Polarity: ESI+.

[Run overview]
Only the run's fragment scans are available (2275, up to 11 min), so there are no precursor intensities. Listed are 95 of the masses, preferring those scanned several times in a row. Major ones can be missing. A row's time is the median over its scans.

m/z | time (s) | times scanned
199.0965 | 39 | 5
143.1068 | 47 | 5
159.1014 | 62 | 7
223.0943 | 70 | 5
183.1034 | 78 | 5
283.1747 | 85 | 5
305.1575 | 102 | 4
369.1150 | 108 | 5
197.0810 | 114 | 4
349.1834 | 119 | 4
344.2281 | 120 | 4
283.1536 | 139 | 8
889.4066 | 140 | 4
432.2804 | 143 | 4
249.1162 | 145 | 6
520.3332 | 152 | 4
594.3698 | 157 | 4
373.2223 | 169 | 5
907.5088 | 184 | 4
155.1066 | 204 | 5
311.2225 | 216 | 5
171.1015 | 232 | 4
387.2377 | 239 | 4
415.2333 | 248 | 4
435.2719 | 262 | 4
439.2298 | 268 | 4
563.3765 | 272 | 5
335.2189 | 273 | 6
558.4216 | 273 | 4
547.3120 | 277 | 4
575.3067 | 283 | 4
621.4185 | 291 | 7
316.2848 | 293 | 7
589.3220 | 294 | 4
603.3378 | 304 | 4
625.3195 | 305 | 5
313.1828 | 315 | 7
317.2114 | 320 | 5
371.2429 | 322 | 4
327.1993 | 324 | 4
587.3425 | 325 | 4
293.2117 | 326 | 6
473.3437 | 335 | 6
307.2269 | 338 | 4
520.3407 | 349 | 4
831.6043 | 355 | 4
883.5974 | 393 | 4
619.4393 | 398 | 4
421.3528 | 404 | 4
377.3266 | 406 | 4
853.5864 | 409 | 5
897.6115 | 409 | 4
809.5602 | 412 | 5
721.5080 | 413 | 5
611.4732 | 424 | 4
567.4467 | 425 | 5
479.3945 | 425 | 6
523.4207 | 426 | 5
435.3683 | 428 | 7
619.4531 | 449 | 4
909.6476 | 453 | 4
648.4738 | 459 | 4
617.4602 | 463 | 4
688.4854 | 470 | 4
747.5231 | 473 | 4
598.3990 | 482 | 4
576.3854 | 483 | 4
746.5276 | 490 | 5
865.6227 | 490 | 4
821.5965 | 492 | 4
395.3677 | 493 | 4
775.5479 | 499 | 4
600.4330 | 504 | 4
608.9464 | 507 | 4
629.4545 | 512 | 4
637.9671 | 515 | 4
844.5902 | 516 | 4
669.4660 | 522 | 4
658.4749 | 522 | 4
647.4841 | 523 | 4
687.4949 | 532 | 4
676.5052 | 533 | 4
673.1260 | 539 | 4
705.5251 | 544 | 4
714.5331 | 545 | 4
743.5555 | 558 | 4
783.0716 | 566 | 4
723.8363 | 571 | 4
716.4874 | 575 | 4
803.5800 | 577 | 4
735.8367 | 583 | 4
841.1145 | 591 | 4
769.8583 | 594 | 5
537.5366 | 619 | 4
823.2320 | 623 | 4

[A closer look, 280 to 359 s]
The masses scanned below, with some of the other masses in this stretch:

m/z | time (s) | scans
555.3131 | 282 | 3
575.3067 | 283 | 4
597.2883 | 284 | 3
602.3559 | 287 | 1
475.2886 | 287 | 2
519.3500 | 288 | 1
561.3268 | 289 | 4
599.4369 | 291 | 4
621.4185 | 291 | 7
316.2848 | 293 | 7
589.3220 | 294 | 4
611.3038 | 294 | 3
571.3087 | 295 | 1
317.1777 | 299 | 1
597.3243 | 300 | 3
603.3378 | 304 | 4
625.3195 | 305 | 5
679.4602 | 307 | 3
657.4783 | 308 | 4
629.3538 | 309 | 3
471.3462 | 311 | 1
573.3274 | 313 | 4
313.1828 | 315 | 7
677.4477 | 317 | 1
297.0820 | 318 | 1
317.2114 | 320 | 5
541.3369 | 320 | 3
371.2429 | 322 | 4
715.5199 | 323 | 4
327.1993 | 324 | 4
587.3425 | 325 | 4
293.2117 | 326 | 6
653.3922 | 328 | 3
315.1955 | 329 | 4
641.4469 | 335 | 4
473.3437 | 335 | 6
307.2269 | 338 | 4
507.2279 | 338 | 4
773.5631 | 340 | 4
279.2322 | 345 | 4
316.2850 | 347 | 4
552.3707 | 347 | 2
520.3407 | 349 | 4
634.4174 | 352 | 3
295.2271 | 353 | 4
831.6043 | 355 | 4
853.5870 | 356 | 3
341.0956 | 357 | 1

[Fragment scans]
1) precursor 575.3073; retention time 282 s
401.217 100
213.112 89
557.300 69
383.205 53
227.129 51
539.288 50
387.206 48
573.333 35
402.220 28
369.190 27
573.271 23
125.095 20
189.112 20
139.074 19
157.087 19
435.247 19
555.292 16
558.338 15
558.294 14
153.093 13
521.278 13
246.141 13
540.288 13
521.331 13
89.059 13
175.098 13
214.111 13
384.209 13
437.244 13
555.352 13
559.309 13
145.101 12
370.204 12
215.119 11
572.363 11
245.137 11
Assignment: Best ion formula, uncertain: C28H47O12+. This scan alone may not settle the call.

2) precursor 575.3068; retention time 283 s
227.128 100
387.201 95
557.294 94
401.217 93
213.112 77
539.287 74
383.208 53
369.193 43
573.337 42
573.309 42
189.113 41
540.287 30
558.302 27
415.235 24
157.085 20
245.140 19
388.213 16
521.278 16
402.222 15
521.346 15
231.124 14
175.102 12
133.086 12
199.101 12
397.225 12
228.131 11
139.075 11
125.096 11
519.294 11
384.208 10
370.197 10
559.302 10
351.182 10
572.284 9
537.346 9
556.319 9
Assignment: Best ion formula, uncertain: C28H47O12+.
Assigned peaks:
  558.302 C28H46O11+•
  557.294 C28H45O11+ (H2O lost)
  539.287 C28H43O10+ (2 H2O lost)
  401.217 C20H33O8+
  387.201 C19H31O8+
  227.128 C12H19O4+
  213.112 C11H17O4+
  189.113 C9H17O4+
  157.085 C8H13O3+
  139.075 C8H11O2+
  133.086 C6H13O3+
  125.096 C8H13O+

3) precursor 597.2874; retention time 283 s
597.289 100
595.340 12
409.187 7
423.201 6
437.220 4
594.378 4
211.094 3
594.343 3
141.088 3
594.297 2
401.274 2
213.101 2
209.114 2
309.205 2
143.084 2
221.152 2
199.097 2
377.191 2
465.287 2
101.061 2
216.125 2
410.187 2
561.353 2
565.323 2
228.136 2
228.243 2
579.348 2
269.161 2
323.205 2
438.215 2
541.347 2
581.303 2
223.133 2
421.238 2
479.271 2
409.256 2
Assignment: Best ion formula, uncertain: C28H46NaO12+. This scan alone may not settle the call.

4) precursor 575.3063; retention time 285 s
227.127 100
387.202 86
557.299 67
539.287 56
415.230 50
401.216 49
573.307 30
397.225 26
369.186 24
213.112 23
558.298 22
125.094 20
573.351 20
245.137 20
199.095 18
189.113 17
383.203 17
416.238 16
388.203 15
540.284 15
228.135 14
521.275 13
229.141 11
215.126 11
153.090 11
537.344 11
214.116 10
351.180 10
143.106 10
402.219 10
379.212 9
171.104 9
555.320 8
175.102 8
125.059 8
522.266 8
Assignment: Best ion formula, uncertain: C28H47O12+. This scan alone may not settle the call.

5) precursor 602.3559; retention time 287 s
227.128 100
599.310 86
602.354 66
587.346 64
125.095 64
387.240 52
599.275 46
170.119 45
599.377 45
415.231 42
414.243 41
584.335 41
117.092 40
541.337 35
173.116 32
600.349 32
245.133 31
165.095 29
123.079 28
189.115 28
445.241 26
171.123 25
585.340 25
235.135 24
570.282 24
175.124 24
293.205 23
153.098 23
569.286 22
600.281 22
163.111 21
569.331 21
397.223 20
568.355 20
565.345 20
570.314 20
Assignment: Best ion formula, uncertain: C30H52NO11+. Another ion of the same compound would help confirm this.

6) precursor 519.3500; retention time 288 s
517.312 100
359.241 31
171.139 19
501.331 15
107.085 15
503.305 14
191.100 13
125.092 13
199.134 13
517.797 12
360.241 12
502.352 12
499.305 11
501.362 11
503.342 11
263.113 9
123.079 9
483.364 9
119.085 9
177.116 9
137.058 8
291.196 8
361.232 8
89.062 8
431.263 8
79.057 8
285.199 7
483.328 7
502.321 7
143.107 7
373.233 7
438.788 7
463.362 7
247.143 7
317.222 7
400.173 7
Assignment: Best ion formula, uncertain: C27H51O9+. This scan alone may not settle the call.

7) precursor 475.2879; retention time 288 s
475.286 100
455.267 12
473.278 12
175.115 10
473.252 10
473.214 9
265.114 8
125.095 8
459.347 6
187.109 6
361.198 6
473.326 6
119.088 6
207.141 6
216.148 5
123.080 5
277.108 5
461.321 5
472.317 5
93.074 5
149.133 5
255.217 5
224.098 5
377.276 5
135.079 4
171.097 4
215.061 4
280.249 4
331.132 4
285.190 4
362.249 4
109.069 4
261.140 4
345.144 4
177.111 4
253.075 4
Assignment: Best ion formula, uncertain: C28H40FO5+. This scan alone may not settle the call.

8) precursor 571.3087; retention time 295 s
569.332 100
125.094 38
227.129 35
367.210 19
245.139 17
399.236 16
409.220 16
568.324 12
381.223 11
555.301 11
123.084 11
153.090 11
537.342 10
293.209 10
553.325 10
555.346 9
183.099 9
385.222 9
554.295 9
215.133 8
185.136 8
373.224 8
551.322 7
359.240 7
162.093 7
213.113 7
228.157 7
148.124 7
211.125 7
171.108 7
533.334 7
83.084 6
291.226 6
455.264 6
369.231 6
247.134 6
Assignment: Best ion formula, uncertain: C29H47O11+. Another ion of the same compound would help confirm this. Some main peaks are unassigned, so the spectrum may be mixed.

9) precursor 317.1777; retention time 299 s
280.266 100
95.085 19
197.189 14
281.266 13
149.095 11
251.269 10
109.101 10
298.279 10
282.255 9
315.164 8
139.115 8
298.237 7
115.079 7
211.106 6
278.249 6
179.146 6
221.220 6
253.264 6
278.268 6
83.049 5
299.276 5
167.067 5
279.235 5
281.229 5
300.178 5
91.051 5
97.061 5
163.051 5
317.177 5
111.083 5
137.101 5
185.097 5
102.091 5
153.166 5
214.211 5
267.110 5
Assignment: Low-mass fragments fit 109.101 C8H13+, 95.085 C7H11+, 83.049 C5H7O+.

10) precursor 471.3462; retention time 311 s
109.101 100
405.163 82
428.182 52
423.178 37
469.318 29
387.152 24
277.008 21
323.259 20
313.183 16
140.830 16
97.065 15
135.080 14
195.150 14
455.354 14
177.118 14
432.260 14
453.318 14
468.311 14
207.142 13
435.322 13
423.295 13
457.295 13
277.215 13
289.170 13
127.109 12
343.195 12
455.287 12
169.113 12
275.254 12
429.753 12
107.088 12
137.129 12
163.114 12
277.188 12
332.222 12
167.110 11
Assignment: Best ion formula, uncertain: C30H47O4+. Some main peaks are unassigned, so the spectrum may be mixed.

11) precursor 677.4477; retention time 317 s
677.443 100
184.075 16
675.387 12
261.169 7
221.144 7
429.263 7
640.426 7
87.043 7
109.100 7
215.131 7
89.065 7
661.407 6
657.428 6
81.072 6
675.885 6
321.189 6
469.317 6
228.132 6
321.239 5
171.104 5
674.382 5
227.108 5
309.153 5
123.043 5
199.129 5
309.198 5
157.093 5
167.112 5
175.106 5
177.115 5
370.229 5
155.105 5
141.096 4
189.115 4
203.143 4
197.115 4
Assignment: Low-mass fragments fit 109.100 C8H13+.

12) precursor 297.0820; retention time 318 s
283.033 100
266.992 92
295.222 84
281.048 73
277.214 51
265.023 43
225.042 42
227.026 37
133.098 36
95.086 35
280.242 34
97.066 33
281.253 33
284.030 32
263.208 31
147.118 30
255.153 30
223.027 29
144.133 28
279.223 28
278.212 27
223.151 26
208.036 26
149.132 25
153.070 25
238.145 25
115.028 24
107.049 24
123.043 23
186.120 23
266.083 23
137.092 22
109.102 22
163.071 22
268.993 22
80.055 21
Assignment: Low-mass fragments fit 95.086 C7H11+.

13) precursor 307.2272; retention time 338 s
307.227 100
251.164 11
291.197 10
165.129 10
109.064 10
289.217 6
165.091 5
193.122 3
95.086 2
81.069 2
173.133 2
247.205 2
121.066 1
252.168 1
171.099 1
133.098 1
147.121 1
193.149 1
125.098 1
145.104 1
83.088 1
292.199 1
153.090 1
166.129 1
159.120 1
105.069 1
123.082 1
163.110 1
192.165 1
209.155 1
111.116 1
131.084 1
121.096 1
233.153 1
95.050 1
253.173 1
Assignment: Composition C19H31O3+; not identified further. (p = 0.93).
Assigned peaks:
  307.227 C19H31O3+ precursor
  289.217 C19H29O2+ (H2O lost)
  251.164 C15H23O3+ (C4H8 lost)
  247.205 C17H27O+ (C2H4O2 lost)
  233.153 C15H21O2+ (C4H10O lost)
  193.122 C12H17O2+
  173.133 C13H17+
  165.091 C10H13O2+
  121.066 C8H9O+
  111.116 C8H15+
  109.064 C7H9O+
  105.069 C8H9+
  95.086 C7H11+
  95.050 C6H7O+

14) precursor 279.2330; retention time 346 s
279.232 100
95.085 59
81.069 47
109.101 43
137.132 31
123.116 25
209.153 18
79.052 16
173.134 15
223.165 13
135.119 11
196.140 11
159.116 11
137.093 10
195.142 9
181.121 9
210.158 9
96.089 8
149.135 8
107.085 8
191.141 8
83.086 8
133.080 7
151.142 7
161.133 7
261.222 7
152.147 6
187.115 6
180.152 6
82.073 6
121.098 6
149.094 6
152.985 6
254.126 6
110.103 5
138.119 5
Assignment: Composition C18H31O2+; not identified further. This scan alone may not settle the call. (p = 0.94).
Assigned peaks:
  279.232 C18H31O2+ precursor
  261.222 C18H29O+ (H2O lost)
  209.153 C13H21O2+ (C5H10 lost)
  161.133 C12H17+
  137.132 C10H17+
  109.101 C8H13+
  107.085 C8H11+
  95.085 C7H11+
  83.086 C6H11+
  81.069 C6H9+

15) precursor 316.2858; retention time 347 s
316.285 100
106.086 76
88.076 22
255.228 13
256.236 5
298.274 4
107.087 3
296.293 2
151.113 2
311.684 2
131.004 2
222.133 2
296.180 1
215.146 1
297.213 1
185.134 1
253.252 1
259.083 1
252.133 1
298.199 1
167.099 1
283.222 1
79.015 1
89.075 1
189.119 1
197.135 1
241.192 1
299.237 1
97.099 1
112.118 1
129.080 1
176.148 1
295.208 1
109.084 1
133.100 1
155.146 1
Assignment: C18H38NO3+; most likely C18H37NO3 as [M+H]+. No structure assigned. This scan alone may not settle the call. (p = 0.86).
Assigned peaks:
  316.285 C18H38NO3+ precursor
  298.274 C18H36NO2+ (H2O lost)
  106.086 C4H12NO2+
  88.076 C4H10NO+
Possible structures for C18H37NO3 [M+H]+ (probability):
  38% N,N-bis(2-hydroxyethyl)tetradecanamide, CCCCCCCCCCCCCC(=O)N(CCO)CCO
  62% other

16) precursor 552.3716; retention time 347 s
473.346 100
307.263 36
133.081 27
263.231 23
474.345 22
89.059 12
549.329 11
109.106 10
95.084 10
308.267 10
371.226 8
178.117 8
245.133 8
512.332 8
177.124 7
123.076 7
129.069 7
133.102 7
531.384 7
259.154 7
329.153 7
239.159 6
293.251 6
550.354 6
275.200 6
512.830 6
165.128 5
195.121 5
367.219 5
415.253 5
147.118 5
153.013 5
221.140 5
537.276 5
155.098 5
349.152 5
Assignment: Best ion formula, uncertain: C31H54NO5S+. (p = 0.57).
Assigned peaks:
  473.346 C30H49O2S+ (CH5NO3 lost)
  415.253 C22H39O5S+
  371.226 C20H35O4S+
  307.263 C20H35O2+
  275.200 C18H27O2+
  259.154 C13H23O5+
  245.133 C19H17+
  133.102 C10H13+
  129.069 C10H9+

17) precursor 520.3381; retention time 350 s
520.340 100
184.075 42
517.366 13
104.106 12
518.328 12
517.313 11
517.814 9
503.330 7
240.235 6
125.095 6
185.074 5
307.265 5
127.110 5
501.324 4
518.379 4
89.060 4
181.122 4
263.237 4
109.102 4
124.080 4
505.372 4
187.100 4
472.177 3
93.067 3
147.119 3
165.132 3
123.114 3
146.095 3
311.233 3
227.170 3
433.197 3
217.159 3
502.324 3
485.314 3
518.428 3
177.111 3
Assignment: Lipid: LPC 18:2 (C26H50NO7P, [M+H]+).
Assigned peaks:
  520.340 C26H51NO7P+ precursor
  263.237 C18H31O+
  217.159 C15H21O+
  181.122 C11H17O2+
  125.095 C8H13O+
  104.106 C5H14NO+

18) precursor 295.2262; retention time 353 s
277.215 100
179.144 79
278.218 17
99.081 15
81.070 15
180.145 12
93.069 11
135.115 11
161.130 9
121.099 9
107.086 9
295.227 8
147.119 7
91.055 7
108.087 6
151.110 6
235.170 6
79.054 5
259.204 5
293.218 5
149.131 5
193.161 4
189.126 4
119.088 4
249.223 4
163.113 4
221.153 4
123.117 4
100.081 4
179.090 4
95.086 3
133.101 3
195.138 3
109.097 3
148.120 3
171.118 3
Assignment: C18H30O3, seen as [M+H]+: FA 18:3;O. Only the carbons, unsaturation and extra oxygens of the chain are known. Belongs to fatty acid.
Assigned peaks:
  295.227 C18H31O3+ precursor
  277.215 C18H29O2+ (H2O lost)
  235.170 C15H23O2+ (C3H8O lost)
  221.153 C14H21O2+ (C4H10O lost)
  195.138 C12H19O2+
  133.101 C10H13+
  107.086 C8H11+
  99.081 C6H11O+
  95.086 C7H11+
  93.069 C7H9+
  91.055 C7H7+
  81.070 C6H9+

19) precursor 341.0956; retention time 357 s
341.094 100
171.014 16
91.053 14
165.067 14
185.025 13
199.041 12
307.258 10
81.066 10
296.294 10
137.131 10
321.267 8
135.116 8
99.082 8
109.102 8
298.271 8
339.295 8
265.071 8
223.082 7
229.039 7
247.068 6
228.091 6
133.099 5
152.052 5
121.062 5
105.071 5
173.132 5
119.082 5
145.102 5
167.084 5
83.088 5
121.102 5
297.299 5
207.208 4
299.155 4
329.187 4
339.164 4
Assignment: Low-mass fragments fit 145.102 C11H13+, 121.102 C9H13+.

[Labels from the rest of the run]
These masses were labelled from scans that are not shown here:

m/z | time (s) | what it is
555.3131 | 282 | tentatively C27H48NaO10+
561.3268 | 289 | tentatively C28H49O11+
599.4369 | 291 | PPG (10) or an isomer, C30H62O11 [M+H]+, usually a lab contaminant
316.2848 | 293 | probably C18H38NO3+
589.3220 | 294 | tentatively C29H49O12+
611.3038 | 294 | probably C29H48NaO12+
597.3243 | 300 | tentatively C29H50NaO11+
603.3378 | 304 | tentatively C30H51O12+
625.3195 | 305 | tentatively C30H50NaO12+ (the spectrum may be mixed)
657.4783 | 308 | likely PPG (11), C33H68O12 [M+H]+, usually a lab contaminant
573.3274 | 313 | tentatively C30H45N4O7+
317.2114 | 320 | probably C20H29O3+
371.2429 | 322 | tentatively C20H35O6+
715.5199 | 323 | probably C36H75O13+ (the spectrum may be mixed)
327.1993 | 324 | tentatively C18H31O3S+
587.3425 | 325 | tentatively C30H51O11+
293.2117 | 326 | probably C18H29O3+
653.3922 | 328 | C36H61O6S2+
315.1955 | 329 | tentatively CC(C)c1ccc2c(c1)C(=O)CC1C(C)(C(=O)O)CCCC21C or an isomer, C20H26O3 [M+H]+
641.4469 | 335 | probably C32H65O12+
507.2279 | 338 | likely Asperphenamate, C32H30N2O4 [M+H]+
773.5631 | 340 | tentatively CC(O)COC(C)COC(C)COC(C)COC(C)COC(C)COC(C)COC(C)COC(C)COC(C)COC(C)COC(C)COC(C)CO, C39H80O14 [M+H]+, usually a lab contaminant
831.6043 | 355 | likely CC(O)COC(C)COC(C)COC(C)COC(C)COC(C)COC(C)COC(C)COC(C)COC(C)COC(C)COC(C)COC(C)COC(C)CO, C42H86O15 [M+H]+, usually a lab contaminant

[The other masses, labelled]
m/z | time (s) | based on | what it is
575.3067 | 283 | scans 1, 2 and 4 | tentatively C28H47O12+
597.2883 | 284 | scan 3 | tentatively C28H46NaO12+
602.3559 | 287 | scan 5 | tentatively C30H52NO11+
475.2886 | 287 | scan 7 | tentatively C28H40FO5+
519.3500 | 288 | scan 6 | tentatively C27H51O9+
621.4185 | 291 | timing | probably [M+Na]+ of the molecule that gives 599.4369 (PPG (10) or an isomer), usually a lab contaminant
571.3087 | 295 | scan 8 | tentatively C29H47O11+ (the spectrum may be mixed)
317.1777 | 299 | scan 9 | unknown
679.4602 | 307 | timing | probably [M+Na]+ of the molecule that gives 657.4783 (likely PPG (11)), usually a lab contaminant
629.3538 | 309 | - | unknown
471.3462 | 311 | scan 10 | tentatively C30H47O4+ (the spectrum may be mixed)
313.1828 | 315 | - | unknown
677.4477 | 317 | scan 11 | unknown
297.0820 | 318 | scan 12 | unknown
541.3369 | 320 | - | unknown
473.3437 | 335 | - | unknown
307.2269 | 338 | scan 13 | C19H31O3+
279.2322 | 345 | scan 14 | probably C18H31O2+
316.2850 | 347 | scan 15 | probably C18H37NO3 [M+H]+
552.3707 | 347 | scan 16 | tentatively C31H54NO5S+
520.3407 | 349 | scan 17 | LPC 18:2, C26H50NO7P [M+H]+
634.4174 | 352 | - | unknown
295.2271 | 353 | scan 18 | putatively FA 18:3;O, C18H30O3 [M+H]+
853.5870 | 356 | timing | probably [M+Na]+ of the molecule that gives 831.6043 (C42H86O15), usually a lab contaminant
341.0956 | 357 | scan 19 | unknown

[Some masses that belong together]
- At 291 s, 2 masses probably come from one molecule, PPG (10) or an isomer (C30H62O11), usually a lab contaminant: 599.4369 [M+H]+ and 621.4185 [M+Na]+.
- At 308 s, 2 masses probably come from one molecule, likely PPG (11) (C33H68O12), usually a lab contaminant: 657.4783 [M+H]+ and 679.4602 [M+Na]+.
- At 355 s, 2 masses probably come from one molecule, likely CC(O)COC(C)COC(C)COC(C)COC(C)COC(C)COC(C)COC(C)COC(C)COC(C)COC(C)COC(C)COC(C)COC(C)CO (C42H86O15), usually a lab contaminant: 831.6043 [M+H]+ and 853.5870 [M+Na]+.